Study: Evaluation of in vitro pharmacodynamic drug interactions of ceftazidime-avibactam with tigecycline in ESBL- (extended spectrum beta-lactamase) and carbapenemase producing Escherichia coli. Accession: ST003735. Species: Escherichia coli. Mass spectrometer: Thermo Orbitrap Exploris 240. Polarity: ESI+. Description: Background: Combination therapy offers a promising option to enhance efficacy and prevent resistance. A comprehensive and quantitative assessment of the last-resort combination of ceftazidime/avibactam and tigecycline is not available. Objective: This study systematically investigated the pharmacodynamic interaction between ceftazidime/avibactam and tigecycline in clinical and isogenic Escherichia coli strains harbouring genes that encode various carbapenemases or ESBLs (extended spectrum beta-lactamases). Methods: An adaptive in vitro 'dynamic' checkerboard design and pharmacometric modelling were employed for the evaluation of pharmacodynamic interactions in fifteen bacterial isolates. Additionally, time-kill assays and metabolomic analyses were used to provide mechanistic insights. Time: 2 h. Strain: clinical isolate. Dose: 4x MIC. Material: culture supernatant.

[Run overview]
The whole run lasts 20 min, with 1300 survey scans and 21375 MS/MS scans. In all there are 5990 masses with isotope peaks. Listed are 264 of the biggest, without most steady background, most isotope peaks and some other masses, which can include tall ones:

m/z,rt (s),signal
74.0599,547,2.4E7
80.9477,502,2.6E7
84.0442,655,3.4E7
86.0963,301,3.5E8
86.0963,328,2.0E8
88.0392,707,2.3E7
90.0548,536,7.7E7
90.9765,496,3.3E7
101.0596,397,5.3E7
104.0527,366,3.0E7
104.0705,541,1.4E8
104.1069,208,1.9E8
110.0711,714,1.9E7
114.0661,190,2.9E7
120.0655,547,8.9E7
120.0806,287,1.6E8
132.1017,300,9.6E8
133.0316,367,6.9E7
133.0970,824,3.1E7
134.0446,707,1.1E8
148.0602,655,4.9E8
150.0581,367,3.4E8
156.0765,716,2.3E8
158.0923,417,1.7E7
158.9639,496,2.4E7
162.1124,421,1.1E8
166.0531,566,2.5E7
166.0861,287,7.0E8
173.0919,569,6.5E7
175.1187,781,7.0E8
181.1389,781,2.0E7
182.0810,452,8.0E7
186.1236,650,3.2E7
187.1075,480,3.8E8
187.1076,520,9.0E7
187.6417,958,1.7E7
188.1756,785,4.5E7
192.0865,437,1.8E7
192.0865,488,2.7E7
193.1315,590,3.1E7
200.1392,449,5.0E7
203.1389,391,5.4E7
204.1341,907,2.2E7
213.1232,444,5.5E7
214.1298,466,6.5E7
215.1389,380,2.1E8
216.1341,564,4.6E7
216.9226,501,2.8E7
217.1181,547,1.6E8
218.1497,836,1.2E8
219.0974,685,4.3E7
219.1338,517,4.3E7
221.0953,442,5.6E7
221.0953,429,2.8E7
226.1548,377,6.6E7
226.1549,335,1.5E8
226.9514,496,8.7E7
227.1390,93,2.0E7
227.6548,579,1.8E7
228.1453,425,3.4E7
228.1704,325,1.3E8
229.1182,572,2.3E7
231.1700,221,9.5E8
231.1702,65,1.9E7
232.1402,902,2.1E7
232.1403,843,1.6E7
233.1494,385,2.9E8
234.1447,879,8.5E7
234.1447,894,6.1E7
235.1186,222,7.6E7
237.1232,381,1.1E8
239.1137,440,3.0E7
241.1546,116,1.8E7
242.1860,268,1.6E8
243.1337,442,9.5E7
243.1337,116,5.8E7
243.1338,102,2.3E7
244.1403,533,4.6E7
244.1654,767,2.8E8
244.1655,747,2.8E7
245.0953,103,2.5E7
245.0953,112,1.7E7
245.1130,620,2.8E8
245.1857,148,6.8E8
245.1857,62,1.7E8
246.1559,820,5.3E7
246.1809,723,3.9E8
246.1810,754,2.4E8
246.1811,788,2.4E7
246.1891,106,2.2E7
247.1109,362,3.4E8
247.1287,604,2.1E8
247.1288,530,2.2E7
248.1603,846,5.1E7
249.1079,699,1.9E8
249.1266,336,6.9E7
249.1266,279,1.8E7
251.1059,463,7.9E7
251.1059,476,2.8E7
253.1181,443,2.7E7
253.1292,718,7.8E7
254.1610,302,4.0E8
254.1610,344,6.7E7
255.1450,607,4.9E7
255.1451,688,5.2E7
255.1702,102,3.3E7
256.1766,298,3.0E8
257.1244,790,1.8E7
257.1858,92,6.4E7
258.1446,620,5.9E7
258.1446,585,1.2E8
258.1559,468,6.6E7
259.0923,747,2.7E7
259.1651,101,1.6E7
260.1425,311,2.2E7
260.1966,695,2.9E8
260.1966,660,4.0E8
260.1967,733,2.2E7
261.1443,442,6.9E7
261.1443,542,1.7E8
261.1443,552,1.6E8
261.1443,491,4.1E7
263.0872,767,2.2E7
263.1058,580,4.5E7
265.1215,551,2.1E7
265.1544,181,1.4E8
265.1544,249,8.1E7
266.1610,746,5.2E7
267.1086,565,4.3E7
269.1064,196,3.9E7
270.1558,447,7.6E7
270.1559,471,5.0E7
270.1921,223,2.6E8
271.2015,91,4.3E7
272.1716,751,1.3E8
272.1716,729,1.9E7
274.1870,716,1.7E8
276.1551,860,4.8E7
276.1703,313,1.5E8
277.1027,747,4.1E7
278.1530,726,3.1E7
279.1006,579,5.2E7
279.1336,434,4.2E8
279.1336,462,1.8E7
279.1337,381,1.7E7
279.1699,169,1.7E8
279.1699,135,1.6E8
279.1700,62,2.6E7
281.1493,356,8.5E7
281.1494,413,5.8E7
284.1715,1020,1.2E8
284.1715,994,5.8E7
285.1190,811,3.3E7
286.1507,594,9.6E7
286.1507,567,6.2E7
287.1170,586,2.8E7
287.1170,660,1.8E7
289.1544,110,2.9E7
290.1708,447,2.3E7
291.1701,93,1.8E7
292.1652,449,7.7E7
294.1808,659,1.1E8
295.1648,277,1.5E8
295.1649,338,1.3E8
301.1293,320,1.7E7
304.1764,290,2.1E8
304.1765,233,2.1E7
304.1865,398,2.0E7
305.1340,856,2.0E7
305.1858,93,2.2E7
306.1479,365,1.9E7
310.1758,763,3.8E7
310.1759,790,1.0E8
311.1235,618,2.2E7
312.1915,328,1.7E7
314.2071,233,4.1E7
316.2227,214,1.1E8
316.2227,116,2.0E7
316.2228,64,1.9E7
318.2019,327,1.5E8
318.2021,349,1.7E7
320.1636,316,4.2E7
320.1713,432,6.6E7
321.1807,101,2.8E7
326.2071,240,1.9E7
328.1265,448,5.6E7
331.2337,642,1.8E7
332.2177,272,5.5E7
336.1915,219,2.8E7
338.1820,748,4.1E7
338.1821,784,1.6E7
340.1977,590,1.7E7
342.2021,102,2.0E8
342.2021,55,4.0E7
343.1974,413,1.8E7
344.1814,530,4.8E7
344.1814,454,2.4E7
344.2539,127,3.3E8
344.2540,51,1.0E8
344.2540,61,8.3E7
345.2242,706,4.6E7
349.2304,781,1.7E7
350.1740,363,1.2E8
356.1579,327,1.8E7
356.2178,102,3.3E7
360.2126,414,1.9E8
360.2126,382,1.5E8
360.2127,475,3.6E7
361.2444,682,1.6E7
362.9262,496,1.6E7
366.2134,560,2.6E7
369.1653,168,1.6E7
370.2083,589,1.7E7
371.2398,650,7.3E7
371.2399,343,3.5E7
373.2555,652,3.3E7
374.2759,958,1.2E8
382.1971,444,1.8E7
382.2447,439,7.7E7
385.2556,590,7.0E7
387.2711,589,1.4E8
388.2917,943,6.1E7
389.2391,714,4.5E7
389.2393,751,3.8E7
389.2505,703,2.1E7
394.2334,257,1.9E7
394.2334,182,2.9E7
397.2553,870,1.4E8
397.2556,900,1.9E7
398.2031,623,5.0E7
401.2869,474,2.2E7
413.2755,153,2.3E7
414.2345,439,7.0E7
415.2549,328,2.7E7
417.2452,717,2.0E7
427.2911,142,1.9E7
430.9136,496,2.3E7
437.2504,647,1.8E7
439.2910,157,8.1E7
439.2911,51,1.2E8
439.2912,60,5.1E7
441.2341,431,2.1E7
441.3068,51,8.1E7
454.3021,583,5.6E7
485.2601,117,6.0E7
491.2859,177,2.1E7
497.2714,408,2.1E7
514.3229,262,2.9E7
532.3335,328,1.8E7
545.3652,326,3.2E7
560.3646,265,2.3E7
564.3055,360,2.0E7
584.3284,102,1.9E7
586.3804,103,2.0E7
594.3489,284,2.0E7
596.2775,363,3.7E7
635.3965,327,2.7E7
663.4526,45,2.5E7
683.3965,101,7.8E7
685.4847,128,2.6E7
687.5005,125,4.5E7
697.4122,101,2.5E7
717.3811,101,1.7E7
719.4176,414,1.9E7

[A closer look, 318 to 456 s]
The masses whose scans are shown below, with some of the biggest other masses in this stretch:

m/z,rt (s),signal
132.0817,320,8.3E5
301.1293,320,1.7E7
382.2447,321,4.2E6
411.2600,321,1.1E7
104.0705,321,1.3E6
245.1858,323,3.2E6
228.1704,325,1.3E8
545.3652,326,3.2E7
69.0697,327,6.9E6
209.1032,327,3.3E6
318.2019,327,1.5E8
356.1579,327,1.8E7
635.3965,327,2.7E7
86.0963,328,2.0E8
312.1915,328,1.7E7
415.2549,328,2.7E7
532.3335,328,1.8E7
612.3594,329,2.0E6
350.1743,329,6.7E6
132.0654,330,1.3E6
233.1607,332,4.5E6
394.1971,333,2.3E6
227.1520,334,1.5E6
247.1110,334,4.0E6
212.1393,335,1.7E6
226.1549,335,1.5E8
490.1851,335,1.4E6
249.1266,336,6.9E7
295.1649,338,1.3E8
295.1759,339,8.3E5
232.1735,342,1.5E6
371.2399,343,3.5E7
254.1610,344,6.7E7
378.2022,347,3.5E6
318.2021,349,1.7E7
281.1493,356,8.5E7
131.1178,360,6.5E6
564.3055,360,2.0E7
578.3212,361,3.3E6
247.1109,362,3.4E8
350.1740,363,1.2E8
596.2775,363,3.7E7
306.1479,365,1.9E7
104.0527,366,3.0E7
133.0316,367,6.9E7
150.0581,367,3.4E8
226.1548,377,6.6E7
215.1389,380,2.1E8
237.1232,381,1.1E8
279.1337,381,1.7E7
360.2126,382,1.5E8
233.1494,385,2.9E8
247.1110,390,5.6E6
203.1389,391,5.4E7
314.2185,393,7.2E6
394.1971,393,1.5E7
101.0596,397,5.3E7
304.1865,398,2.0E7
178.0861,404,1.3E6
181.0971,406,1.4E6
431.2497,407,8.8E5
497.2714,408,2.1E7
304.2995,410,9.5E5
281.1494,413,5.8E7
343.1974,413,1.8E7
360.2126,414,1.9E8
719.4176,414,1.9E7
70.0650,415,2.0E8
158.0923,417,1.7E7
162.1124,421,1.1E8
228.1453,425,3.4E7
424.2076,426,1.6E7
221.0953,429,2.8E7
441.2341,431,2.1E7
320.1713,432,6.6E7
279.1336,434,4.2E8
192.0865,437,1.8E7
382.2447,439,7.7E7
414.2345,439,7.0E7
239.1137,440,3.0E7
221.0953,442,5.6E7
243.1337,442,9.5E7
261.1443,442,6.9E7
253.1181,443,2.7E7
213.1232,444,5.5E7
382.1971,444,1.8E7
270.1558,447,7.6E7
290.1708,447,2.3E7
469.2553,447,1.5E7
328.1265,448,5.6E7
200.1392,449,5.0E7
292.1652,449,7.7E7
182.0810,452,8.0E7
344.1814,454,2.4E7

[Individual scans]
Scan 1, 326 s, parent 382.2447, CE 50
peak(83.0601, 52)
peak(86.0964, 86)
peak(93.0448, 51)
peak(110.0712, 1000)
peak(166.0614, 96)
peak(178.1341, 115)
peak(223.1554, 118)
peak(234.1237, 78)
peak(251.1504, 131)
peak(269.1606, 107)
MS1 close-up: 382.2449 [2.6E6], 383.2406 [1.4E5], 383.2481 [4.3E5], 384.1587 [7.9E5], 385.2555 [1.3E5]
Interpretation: Likely formula C18H31N5O4 ([M+H]+, ion C18H32N5O4+). Estimated probability 1.00. Likely class: Polypeptides.
Possible structures for C18H31N5O4 [M+H]+ (probability): CC(C)CC(N)C(=O)NC(Cc1cnc[nH]1)C(=O)NC(CC(C)C)C(=O)O: 15%; CCC(C)C(NC(=O)C(Cc1cnc[nH]1)NC(=O)C(N)CC(C)C)C(=O)O: 9%; CCC(C)C(N)C(=O)NC(Cc1cnc[nH]1)C(=O)NC(CC(C)C)C(=O)O: 5%; CCC(C)C(N)C(=O)NC(Cc1cnc[nH]1)C(=O)NC(C(=O)O)C(C)CC: 4%; none of these: 67%
Fragment ions: 269.1606 C12H21N4O3+; 251.1504 C12H19N4O2+; 234.1237 C12H16N3O2+; 223.1554 C11H19N4O+; 178.1341 C10H16N3+; 166.0614 C7H8N3O2+; 110.0712 C5H8N3+; 93.0448 C5H5N2+; 86.0964 C5H12N+; 83.0601 C4H7N2+

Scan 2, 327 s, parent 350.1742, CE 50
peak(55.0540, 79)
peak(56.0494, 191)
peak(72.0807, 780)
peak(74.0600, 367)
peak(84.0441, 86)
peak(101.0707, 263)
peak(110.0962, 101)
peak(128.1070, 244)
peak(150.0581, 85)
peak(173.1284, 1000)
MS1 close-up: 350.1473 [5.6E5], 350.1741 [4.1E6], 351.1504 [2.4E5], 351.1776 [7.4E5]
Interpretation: Tentatively Thr-Val-Met, CSCCC(NC(=O)C(NC(=O)C(N)C(C)O)C(C)C)C(=O)O or a related isomer (C14H27N3O5S, [M+H]+). Estimated probability 0.68.
Fragment ions: 173.1284 C8H17N2O2+; 150.0581 C5H12NO2S+; 128.1070 C7H14NO+; 110.0962 C7H12N+; 101.0707 C4H9N2O+; 84.0441 C4H6NO+; 74.0600 C3H8NO+; 72.0807 C4H10N+; 56.0494 C3H6N+; 55.0540 C4H7+

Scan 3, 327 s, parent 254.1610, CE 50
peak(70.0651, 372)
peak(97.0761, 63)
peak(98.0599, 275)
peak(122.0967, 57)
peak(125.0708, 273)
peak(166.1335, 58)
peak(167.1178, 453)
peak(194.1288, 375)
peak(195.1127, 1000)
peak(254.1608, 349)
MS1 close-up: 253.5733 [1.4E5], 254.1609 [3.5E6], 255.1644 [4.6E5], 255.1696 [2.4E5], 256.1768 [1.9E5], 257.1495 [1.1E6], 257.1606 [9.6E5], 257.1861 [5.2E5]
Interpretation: Tentatively Verpacamide A, NC(N)=NCCCC1NC(=O)C2CCCN2C1=O or a related isomer (C11H19N5O2, [M+H]+). Estimated probability 0.58.
Fragment ions: 254.1608 C11H20N5O2+ precursor; 195.1127 C10H15N2O2+ (loss of CH5N3); 194.1288 C10H16N3O+ (loss of CH4N2O); 167.1178 C9H15N2O+ (loss of C2H5N3O); 166.1335 C9H16N3+ (loss of C2H4N2O2); 125.0708 C6H9N2O+; 122.0967 C8H12N+; 98.0599 C5H8NO+; 97.0761 C5H9N2+; 70.0651 C4H8N+

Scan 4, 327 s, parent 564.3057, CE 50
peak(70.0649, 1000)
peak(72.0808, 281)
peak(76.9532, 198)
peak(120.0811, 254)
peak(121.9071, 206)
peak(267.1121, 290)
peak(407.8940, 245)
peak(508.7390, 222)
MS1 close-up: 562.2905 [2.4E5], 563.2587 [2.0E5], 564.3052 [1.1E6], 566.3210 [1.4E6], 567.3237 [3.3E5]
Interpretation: By mass alone: 120.0811 C8H10N+, 72.0808 C4H10N+, 70.0649 C4H8N+. Possible markers: 120.0811 (phenylalanine immonium), 70.0649 (proline immonium). Formula candidates: C28H48NNaO7P+, score 0.10.

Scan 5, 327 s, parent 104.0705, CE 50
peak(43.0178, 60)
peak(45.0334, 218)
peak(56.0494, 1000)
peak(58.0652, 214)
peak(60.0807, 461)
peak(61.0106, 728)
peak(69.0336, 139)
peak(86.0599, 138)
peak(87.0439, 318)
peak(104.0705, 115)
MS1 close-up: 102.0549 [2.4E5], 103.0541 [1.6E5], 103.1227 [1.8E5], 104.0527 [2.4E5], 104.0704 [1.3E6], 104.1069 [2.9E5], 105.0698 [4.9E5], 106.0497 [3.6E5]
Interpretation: Likely formula C4H9NO2 ([M+H]+, ion C4H10NO2+). Estimated probability 0.83.
Possible structures for C4H9NO2 [M+H]+ (probability): (3-aminooxetan-3-yl)methanol, NC1(CO)COC1: 11%; none of these: 89%
Fragment ions: 104.0705 C4H10NO2+ precursor; 87.0439 C4H7O2+ (loss of NH3); 86.0599 C4H8NO+ (loss of H2O); 69.0336 C4H5O+ (loss of H2O + NH3); 60.0807 C3H10N+ (loss of CO2); 58.0652 C3H8N+ (loss of CH2O2); 56.0494 C3H6N+ (loss of CH4O2); 45.0334 C2H5O+ (loss of C2H5NO); 43.0178 C2H3O+ (loss of C2H7NO)

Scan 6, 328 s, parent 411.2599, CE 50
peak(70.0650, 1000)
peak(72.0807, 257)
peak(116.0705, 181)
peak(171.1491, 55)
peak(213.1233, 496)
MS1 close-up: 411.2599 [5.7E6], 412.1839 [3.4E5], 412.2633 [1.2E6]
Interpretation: Tentatively CC(C)C(N)C(=O)NC(C(=O)N1CCCC1C(=O)N1CCCC1C(=O)O)C(C)C or a related isomer (C20H34N4O5, [M+H]+). Estimated probability 0.56.
Fragment ions: 213.1233 C10H17N2O3+; 171.1491 C9H19N2O+; 116.0705 C5H10NO2+; 72.0807 C4H10N+; 70.0650 C4H8N+

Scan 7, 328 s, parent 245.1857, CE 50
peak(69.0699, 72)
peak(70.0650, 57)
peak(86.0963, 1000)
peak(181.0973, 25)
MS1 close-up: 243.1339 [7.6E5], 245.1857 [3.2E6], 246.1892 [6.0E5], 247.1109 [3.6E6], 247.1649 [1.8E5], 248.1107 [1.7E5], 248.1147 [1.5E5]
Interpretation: Tentatively H-Leu-Ile-OH, CCC(C)C(NC(=O)C(N)CC(C)C)C(=O)O or a related isomer (C12H24N2O3, [M+H]+). Estimated probability 0.58. Likely class: Carboxylic acids and derivatives.
Fragment ions: 86.0963 C5H12N+; 70.0650 C4H8N+; 69.0699 C5H9+

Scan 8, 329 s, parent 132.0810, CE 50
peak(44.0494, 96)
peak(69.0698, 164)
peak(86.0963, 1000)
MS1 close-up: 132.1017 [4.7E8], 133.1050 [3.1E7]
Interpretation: Tentative composition C9H10N+. Some main peaks are unassigned, so the spectrum may be mixed. The spectrum may be mixed.

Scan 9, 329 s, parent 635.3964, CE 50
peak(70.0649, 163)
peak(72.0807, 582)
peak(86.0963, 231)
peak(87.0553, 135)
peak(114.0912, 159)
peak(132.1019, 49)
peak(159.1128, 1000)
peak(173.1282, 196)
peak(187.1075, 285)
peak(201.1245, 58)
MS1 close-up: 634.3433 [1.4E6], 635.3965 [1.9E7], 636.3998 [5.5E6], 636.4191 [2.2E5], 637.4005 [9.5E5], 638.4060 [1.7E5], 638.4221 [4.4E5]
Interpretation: Likely formula C14H27N3O5 ([2M+H]+, ion C28H55N6O10+). Another ion of the same compound would help confirm this. Estimated probability 0.88.
Fragment ions: 187.1075 C8H15N2O3+; 173.1282 C8H17N2O2+; 159.1128 C7H15N2O2+; 132.1019 C6H14NO2+; 114.0912 C6H12NO+; 87.0553 C3H7N2O+; 86.0963 C5H12N+; 72.0807 C4H10N+; 70.0649 C4H8N+

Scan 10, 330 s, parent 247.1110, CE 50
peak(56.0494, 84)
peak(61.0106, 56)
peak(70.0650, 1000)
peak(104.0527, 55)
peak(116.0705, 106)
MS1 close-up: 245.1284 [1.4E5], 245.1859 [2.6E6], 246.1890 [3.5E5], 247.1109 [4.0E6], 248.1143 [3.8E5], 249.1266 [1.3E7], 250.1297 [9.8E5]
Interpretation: [M+H]+ of C10H18N2O3S; probably Methionylproline, CSCCC(N)C(=O)N1CCCC1C(=O)O or a near isomer. Estimated probability 0.73. Likely class: Carboxylic acids and derivatives.
Fragment ions: 116.0705 C5H10NO2+; 104.0527 C4H10NS+; 70.0650 C4H8N+; 61.0106 C2H5S+; 56.0494 C3H6N+

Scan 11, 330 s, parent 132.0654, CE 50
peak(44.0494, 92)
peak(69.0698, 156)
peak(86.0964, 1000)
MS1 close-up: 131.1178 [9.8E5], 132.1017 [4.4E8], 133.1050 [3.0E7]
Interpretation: Tentative composition C5H10NO3+. Some main peaks are unassigned, so the spectrum may be mixed. The spectrum may be mixed.

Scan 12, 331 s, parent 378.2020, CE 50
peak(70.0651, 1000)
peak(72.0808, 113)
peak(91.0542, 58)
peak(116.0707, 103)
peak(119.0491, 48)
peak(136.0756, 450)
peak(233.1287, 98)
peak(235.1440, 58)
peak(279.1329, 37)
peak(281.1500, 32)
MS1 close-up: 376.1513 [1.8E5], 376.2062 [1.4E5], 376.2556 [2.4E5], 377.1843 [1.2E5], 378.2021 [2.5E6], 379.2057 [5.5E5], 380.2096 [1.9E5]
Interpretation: Tentatively Pro-Tyr-Val, CC(C)C(NC(=O)C(Cc1ccc(O)cc1)NC(=O)C1CCCN1)C(=O)O or a related isomer (C19H27N3O5, [M+H]+). Estimated probability 0.52.
Possible structures for C19H27N3O5 [M+H]+ (probability): Pro-Tyr-Val, CC(C)C(NC(=O)C(Cc1ccc(O)cc1)NC(=O)C1CCCN1)C(=O)O: 20%; Val-Tyr-Pro, CC(C)C(N)C(=O)NC(Cc1ccc(O)cc1)C(=O)N1CCCC1C(=O)O: 7%; Tyr-Val-Pro, CC(C)C(NC(=O)C(N)Cc1ccc(O)cc1)C(=O)N1CCCC1C(=O)O: 6%; none of these: 67%
Fragment ions: 235.1440 C13H19N2O2+; 233.1287 C13H17N2O2+; 136.0756 C8H10NO+; 119.0491 C8H7O+; 116.0707 C5H10NO2+; 91.0542 C7H7+; 72.0808 C4H10N+; 70.0651 C4H8N+

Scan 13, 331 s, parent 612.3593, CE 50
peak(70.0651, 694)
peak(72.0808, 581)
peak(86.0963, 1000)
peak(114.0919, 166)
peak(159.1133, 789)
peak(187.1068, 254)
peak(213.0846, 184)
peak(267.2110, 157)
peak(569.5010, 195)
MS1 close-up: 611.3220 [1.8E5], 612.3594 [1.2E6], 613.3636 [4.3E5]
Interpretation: By mass alone: 86.0963 C5H12N+, 72.0808 C4H10N+, 70.0651 C4H8N+. Possible markers: 86.0963 (leucine or isoleucine immonium), 70.0651 (proline immonium).

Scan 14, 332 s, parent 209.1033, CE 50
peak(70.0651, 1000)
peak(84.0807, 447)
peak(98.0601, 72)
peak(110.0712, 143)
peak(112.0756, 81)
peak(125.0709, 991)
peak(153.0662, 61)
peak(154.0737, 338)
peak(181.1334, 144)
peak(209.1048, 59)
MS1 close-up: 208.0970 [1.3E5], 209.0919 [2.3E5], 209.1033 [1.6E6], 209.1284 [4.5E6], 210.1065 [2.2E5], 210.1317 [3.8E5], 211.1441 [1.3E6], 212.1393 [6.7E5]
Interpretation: Tentative composition C9H13N4O2+. Estimated probability 0.65. The spectrum may be mixed.
Fragment ions: 209.1048 C9H13N4O2+ precursor; 154.0737 C7H10N2O2+•; 153.0662 C7H9N2O2+ (loss of C2H4N2); 125.0709 C6H9N2O+ (loss of C3H4N2O); 112.0756 C6H10NO+ (loss of C3H3N3O); 110.0712 C5H8N3+ (loss of C4H5NO2); 98.0601 C5H8NO+; 84.0807 C5H10N+; 70.0651 C4H8N+

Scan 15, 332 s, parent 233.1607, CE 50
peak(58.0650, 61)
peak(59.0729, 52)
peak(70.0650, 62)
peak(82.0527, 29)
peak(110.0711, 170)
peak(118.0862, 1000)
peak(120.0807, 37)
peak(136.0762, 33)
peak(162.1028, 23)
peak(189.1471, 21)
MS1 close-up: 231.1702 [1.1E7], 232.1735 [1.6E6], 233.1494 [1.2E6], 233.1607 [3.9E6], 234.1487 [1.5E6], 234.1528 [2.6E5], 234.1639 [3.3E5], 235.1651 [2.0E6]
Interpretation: The ion is C9H21N4O3+. A better scan would help confirm this. Estimated probability 0.91.
Fragment ions: 118.0862 C5H12NO2+; 110.0711 C5H8N3+; 70.0650 C4H8N+; 58.0650 C3H8N+

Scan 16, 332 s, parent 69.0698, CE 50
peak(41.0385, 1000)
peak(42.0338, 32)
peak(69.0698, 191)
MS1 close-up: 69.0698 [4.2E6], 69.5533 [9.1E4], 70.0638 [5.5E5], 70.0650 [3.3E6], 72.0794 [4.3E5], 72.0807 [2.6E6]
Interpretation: The ion is C5H9+. Estimated probability 0.92.
Possible structures for C5H10O [M+H-H2O]+ (probability): 2-methyl-3-buten-2-ol, C=CC(C)(C)O: 16%; 1-methylcyclobutan-1-ol, CC1(O)CCC1: 3%; none of these: 81%
Fragment ions: 69.0698 C5H9+ precursor; 41.0385 C3H5+ (loss of C2H4)

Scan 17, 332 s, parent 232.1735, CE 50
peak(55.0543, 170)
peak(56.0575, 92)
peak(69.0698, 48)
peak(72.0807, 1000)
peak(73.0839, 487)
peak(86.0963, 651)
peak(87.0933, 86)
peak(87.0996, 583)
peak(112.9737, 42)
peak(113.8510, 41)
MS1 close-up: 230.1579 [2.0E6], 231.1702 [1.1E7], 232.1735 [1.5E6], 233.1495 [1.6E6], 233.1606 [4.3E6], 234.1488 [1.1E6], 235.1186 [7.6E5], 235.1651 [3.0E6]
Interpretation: Tentatively ValylIsoleucine, CCC(C)C(NC(=O)C(N)C(C)C)C(=O)O or a related isomer (C11H22N2O3, [M+H]+). Estimated probability 0.51. Likely class: Carboxylic acids and derivatives. What was isolated is the M+1 isotope of that ion.

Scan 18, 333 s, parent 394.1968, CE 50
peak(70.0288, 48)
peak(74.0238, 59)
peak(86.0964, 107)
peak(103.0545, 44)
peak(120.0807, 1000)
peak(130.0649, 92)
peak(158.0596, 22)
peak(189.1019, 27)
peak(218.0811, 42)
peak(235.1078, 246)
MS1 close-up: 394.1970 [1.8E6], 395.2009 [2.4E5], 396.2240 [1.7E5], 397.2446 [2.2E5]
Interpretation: Likely formula C19H27N3O6 ([M+H]+, ion C19H28N3O6+). Estimated probability 0.93.
Fragment ions: 235.1078 C12H15N2O3+; 218.0811 C12H12NO3+; 130.0649 C9H8N+; 120.0807 C8H10N+; 103.0545 C8H7+; 86.0964 C5H12N+; 74.0238 C2H4NO2+; 70.0288 C3H4NO+

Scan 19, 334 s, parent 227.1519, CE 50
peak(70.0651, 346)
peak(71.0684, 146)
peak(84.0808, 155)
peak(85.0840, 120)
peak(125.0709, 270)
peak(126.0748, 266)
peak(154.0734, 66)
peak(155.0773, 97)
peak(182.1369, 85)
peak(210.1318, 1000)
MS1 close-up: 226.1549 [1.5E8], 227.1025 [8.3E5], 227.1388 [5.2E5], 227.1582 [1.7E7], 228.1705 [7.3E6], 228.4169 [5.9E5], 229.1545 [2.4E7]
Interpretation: By mass alone: 125.0709 C6H9N2O+, 84.0808 C5H10N+, 70.0651 C4H8N+. Possible markers: 84.0808 (lysine or pipecolate immonium), 70.0651 (proline immonium). The spectrum may be mixed.

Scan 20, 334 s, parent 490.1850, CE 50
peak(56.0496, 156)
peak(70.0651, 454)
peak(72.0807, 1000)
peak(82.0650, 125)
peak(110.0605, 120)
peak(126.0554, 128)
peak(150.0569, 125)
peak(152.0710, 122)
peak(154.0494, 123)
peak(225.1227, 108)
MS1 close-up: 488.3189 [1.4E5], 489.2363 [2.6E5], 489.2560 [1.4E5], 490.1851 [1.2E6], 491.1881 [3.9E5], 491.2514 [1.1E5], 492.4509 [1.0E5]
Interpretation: By mass alone: 154.0494 C7H8NO3+, 82.0650 C5H8N+, 72.0807 C4H10N+, 70.0651 C4H8N+, 56.0496 C3H6N+. Possible markers: 70.0651 (proline immonium).

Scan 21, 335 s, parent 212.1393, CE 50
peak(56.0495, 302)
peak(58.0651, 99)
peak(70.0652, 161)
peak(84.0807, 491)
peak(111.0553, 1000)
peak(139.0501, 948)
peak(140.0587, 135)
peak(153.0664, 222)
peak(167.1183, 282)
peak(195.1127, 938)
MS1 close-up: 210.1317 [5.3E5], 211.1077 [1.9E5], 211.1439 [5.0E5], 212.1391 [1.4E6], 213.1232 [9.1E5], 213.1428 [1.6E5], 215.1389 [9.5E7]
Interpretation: Likely formula C10H17N3O2 ([M+H]+, ion C10H18N3O2+). Estimated probability 0.81.
Fragment ions: 195.1127 C10H15N2O2+ (loss of NH3); 167.1183 C9H15N2O+ (loss of CH3NO); 153.0664 C7H9N2O2+ (loss of C3H9N); 140.0587 C6H8N2O2+•; 139.0501 C6H7N2O2+ (loss of C4H11N); 111.0553 C5H7N2O+; 84.0807 C5H10N+; 70.0652 C4H8N+; 58.0651 C3H8N+; 56.0495 C3H6N+

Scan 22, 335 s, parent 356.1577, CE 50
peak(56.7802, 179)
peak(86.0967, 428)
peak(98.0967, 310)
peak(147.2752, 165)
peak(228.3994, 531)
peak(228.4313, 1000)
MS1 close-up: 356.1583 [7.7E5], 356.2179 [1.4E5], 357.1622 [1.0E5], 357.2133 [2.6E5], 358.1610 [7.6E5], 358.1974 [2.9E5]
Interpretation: Elutes with scan 9, and together they fit one molecule, C14H27N3O5, as [2M+H]+ there and [M+K]+ here. So this ion is probably C14H27KN3O5+.

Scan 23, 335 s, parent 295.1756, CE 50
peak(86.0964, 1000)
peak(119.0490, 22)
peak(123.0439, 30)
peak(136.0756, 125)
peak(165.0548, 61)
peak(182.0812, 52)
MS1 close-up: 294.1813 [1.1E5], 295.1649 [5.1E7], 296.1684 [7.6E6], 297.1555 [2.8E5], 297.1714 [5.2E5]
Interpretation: By mass alone: 136.0756 C8H10NO+, 86.0964 C5H12N+. Possible markers: 86.0964 (leucine or isoleucine immonium). Formula candidates: C14H23N4O3+, score 0.19. The spectrum may be mixed.

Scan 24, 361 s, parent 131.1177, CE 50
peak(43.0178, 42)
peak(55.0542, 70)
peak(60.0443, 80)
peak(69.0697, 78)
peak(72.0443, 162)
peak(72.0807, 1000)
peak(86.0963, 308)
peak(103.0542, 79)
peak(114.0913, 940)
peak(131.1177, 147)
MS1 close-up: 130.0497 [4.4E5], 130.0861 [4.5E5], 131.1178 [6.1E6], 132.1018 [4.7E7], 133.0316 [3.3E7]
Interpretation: Likely formula C6H14N2O ([M+H]+, ion C6H15N2O+). Estimated probability 0.98.
Possible structures for C6H14N2O [M+H]+ (probability): N-acetylputrescine, CC(=O)NCCCCN: 12%; N-(5-aminopentyl)formamide, NCCCCCNC=O: 4%; none of these: 84%
Fragment ions: 131.1177 C6H15N2O+ precursor; 114.0913 C6H12NO+ (loss of NH3); 86.0963 C5H12N+ (loss of CH3NO); 72.0807 C4H10N+ (loss of C2H5NO); 72.0443 C3H6NO+ (loss of C3H9N); 69.0697 C5H9+ (loss of CH6N2O); 60.0443 C2H6NO+ (loss of C4H9N); 55.0542 C4H7+ (loss of C2H8N2O); 43.0178 C2H3O+ (loss of C4H12N2)

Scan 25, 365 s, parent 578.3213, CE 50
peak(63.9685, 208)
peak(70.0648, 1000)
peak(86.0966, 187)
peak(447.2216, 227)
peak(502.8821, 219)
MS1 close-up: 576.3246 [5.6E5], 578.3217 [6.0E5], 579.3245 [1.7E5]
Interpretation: By mass alone: 86.0966 C5H12N+, 70.0648 C4H8N+. Possible markers: 86.0966 (leucine or isoleucine immonium), 70.0648 (proline immonium). Formula candidates: C24H54NO10P2+, score 0.32; C29H50NNaO7P+, score 0.13.

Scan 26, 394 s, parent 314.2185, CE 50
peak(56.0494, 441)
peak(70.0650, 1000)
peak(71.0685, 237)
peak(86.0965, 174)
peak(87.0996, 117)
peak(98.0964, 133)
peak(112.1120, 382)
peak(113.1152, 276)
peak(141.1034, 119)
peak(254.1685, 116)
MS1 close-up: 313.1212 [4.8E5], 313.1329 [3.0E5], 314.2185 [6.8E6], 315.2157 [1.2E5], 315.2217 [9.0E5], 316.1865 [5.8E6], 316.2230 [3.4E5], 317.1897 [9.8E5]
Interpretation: Likely formula C14H27N5O3 ([M+H]+, ion C14H28N5O3+). A better scan would help confirm this. Estimated probability 0.76.
Fragment ions: 112.1120 C7H14N+; 98.0964 C6H12N+; 86.0965 C5H12N+; 70.0650 C4H8N+; 56.0494 C3H6N+

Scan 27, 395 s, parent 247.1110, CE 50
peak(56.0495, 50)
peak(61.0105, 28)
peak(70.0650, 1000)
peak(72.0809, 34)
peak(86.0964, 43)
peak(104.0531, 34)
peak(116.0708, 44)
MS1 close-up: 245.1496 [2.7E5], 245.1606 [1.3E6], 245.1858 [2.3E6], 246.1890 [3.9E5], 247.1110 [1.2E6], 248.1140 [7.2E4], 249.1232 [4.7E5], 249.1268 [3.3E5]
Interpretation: [M+H]+ of C10H18N2O3S; probably Methionylproline, CSCCC(N)C(=O)N1CCCC1C(=O)O or a near isomer. Estimated probability 0.73.
Fragment ions: 116.0708 C5H10NO2+; 86.0964 C5H12N+; 70.0650 C4H8N+; 56.0495 C3H6N+

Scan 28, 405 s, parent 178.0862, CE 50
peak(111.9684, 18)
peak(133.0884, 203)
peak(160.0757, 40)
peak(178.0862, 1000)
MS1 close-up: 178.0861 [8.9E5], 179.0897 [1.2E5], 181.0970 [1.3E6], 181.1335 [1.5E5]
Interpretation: Likely formula C10H11NO2 ([M+H]+, ion C10H12NO2+). Estimated probability 0.82.
Possible structures for C10H11NO2 [M+H]+ (probability): 4-(5-methyl-3-pyridinyl)but-3-enoic acid, Cc1cncc(C=CCC(=O)O)c1: 7%; CC(CO)c1ccccc1N=C=O (in silico): 4%; none of these: 89%
Fragment ions: 178.0862 C10H12NO2+ precursor; 160.0757 C10H10NO+ (loss of H2O)

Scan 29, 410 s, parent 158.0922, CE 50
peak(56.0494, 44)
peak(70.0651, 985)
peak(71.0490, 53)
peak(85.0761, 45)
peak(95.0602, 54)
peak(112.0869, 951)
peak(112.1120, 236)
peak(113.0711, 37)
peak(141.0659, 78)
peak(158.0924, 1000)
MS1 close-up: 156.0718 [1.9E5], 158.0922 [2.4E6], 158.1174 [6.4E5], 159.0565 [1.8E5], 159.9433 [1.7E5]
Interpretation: Likely formula C6H11N3O2 ([M+H]+, ion C6H12N3O2+). Estimated probability 0.98.
Possible structures for C6H11N3O2 [M+H]+ (probability): 2-amino-5-(cyanoamino)pentanoic acid, N#CNCCCC(N)C(=O)O: 18%; NC1=NCCCC(C(=O)O)N1: 18%; 2-amino-2-(propyliminomethylimino)acetic acid, CCCN=CN=C(N)C(=O)O: 4%; none of these: 60%
Fragment ions: 158.0924 C6H12N3O2+ precursor; 141.0659 C6H9N2O2+ (loss of NH3); 112.0869 C5H10N3+ (loss of CH2O2); 95.0602 C5H7N2+ (loss of CH5NO2); 85.0761 C4H9N2+ (loss of C2H3NO2); 71.0490 C4H7O+ (loss of C2H5N3O); 70.0651 C4H8N+ (loss of C2H4N2O2); 56.0494 C3H6N+

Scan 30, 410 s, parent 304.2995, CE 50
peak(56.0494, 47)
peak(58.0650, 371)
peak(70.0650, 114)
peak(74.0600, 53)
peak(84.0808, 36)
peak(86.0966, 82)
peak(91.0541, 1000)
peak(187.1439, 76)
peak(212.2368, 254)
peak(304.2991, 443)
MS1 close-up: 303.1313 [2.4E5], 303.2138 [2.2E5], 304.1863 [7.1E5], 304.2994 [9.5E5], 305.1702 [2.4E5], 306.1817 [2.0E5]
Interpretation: [M]+ of C21H38N: Benzododecinium, CCCCCCCCCCCC[N+](C)(C)Cc1ccccc1, or an isomer much like it. Estimated probability 0.95.
Fragment ions: 304.2991 C21H38N+ precursor; 212.2368 C14H30N+ (loss of C7H8); 91.0541 C7H7+; 86.0966 C5H12N+; 70.0650 C4H8N+; 58.0650 C3H8N+; 56.0494 C3H6N+

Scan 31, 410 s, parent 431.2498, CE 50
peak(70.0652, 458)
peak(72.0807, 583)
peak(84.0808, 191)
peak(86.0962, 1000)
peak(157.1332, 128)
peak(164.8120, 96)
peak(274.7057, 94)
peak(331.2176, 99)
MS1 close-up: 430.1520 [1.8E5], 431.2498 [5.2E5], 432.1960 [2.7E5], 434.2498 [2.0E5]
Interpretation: Likely formula C19H34N4O7 ([M+H]+, ion C19H35N4O7+). Estimated probability 0.97.
Fragment ions: 157.1332 C8H17N2O+; 86.0962 C5H12N+; 84.0808 C5H10N+; 72.0807 C4H10N+; 70.0652 C4H8N+

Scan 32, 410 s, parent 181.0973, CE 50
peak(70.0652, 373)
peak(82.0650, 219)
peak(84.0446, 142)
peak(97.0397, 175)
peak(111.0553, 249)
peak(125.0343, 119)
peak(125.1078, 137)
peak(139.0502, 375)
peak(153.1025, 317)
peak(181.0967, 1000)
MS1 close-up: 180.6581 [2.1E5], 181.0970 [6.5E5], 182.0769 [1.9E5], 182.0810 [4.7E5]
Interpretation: The ion is C9H13N2O2+. Estimated probability 0.98.
Fragment ions: 181.0967 C9H13N2O2+ precursor; 153.1025 C8H13N2O+ (loss of CO); 139.0502 C6H7N2O2+ (loss of C3H6); 125.1078 C7H13N2+ (loss of C2O2); 125.0343 C5H5N2O2+ (loss of C4H8); 111.0553 C5H7N2O+ (loss of C4H6O); 97.0397 C4H5N2O+ (loss of C5H8O); 84.0446 C4H6NO+ (loss of C5H7NO); 82.0650 C5H8N+ (loss of C4H5NO2); 70.0652 C4H8N+

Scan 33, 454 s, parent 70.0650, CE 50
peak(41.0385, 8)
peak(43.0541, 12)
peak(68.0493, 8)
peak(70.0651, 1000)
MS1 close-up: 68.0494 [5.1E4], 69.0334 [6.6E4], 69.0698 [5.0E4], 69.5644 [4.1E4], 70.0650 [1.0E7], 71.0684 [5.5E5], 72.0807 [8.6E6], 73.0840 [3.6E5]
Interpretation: The ion is C4H8N+. May be an in-source fragment. Estimated probability 0.99.
Fragment ions: 70.0651 C4H8N+ precursor; 43.0541 C3H7+ (loss of HCN); 41.0385 C3H5+ (loss of CH3N)

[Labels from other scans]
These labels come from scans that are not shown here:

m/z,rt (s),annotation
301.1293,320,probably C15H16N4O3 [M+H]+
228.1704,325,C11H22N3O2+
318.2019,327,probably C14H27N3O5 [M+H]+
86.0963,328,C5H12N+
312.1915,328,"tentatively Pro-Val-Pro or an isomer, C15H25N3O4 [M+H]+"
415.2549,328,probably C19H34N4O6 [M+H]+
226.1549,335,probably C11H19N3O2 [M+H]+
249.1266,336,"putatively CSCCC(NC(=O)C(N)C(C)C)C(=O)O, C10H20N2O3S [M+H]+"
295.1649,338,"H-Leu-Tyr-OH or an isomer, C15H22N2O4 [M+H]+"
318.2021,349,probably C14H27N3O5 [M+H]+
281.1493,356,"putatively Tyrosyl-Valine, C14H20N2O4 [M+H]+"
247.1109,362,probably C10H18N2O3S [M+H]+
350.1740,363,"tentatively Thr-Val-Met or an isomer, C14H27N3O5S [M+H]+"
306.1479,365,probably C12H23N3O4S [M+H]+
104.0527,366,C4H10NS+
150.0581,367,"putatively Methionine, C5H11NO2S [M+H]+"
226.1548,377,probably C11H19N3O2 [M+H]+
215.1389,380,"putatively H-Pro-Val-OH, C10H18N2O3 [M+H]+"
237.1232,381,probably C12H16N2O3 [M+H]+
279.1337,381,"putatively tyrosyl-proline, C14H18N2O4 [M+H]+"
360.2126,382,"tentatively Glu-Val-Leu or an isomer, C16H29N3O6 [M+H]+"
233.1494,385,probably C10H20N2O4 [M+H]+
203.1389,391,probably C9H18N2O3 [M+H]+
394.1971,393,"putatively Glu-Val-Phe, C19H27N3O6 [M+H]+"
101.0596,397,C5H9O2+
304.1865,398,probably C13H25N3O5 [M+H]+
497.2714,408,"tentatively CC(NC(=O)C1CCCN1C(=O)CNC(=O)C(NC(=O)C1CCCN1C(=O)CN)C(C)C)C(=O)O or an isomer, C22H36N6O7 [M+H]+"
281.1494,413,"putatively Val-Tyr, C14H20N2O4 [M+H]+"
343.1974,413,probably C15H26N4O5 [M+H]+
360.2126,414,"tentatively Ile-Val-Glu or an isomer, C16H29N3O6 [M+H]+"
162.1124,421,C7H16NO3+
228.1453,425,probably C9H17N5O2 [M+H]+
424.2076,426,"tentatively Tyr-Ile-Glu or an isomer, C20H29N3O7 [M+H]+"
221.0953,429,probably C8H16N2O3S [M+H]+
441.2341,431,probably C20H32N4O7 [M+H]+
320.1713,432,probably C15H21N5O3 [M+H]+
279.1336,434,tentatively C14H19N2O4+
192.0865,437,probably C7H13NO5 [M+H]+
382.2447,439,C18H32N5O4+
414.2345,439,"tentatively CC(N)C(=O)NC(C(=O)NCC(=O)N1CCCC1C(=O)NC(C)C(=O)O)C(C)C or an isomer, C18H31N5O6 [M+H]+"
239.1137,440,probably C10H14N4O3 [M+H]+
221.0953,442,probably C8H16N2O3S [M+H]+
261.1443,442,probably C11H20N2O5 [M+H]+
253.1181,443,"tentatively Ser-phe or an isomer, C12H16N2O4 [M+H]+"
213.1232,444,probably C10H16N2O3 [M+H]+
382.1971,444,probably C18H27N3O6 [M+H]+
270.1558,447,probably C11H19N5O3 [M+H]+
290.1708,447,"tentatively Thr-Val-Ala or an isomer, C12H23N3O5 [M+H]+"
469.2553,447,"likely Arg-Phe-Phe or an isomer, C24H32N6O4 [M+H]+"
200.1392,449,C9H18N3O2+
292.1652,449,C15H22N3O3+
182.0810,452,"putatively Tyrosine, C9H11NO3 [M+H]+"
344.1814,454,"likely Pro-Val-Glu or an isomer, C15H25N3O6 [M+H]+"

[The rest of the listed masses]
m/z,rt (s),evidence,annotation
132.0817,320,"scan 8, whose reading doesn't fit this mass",unlabelled
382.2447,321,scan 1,probably C18H31N5O4 [M+H]+
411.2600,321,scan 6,"tentatively CC(C)C(N)C(=O)NC(C(=O)N1CCCC1C(=O)N1CCCC1C(=O)O)C(C)C or an isomer, C20H34N4O5 [M+H]+"
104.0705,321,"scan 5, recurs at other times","probably C4H9NO2 [M+H]+ (perhaps background, or a peak's tail)"
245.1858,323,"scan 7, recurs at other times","tentatively H-Leu-Ile-OH or an isomer, C12H24N2O3 [M+H]+ (perhaps background, or a peak's tail)"
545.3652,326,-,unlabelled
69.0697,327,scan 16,C5H9+
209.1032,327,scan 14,tentatively C9H13N4O2+ (the spectrum may be mixed)
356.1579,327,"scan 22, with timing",probably [M+K]+ of the molecule that gives 318.2019 (C14H27N3O5)
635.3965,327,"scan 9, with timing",probably [2M+H]+ of the molecule that gives 318.2019 (C14H27N3O5)
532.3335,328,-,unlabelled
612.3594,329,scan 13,unlabelled
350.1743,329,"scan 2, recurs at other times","tentatively Thr-Val-Met or an isomer, C14H27N3O5S [M+H]+ (perhaps background, or a peak's tail)"
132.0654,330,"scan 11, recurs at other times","tentatively C5H10NO3+ (the spectrum may be mixed) (perhaps background, or a peak's tail)"
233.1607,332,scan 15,probably C9H21N4O3+
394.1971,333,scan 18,probably C19H27N3O6 [M+H]+
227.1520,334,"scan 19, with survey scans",probably an isotope peak of 226.1549
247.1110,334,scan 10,"likely Methionylproline or an isomer, C10H18N2O3S [M+H]+"
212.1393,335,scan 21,probably C10H17N3O2 [M+H]+
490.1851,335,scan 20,unlabelled
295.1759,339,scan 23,unlabelled
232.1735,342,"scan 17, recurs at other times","perhaps an isotope peak of C11H23N2O3+ (perhaps background, or a peak's tail)"
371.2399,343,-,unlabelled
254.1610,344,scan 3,"tentatively Verpacamide A or an isomer, C11H19N5O2 [M+H]+"
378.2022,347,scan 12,"tentatively Pro-Tyr-Val or an isomer, C19H27N3O5 [M+H]+"
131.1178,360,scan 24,probably C6H14N2O [M+H]+
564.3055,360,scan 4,unlabelled
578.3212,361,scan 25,unlabelled
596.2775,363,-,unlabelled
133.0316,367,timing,probably [M+H-NH3]+ of the molecule that gives 150.0581 (putatively Methionine)
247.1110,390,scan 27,"likely Methionylproline or an isomer, C10H18N2O3S [M+H]+"
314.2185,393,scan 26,probably C14H27N5O3 [M+H]+
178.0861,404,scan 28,probably C10H11NO2 [M+H]+
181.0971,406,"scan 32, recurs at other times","C9H13N2O2+ (perhaps background, or a peak's tail)"
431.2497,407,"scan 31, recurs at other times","probably C19H34N4O7 [M+H]+ (perhaps background, or a peak's tail)"
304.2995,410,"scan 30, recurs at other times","Benzododecinium or an isomer, C21H38N [M]+, usually a lab contaminant (perhaps background, or a peak's tail)"
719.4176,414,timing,probably [2M+H]+ of the molecule that gives 360.2126 (tentatively Ile-Val-Glu or an isomer)
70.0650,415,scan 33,C4H8N+
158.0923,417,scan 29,probably C6H11N3O2 [M+H]+
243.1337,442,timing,probably [M+H-H2O]+ of the molecule that gives 261.1443 (C11H20N2O5)
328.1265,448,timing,probably [M+K]+ of the molecule that gives 290.1708 (tentatively Thr-Val-Ala or an isomer)

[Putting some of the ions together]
- At 327 s, 3 masses probably come from one molecule, C14H27N3O5: 318.2019 [M+H]+, 356.1579 [M+K]+ and 635.3965 [2M+H]+.
- At 367 s, 2 masses probably come from one molecule, putatively Methionine (C5H11NO2S): 150.0581 [M+H]+ and 133.0316 [M+H-NH3]+.
- At 414 s, 2 masses probably come from one molecule, tentatively Ile-Val-Glu or an isomer (C16H29N3O6): 360.2126 [M+H]+ and 719.4176 [2M+H]+.
- At 442 s, 2 masses probably come from one molecule, C11H20N2O5: 261.1443 [M+H]+ and 243.1337 [M+H-H2O]+.
- At 447 s, 2 masses probably come from one molecule, tentatively Thr-Val-Ala or an isomer (C12H23N3O5): 290.1708 [M+H]+ and 328.1265 [M+K]+.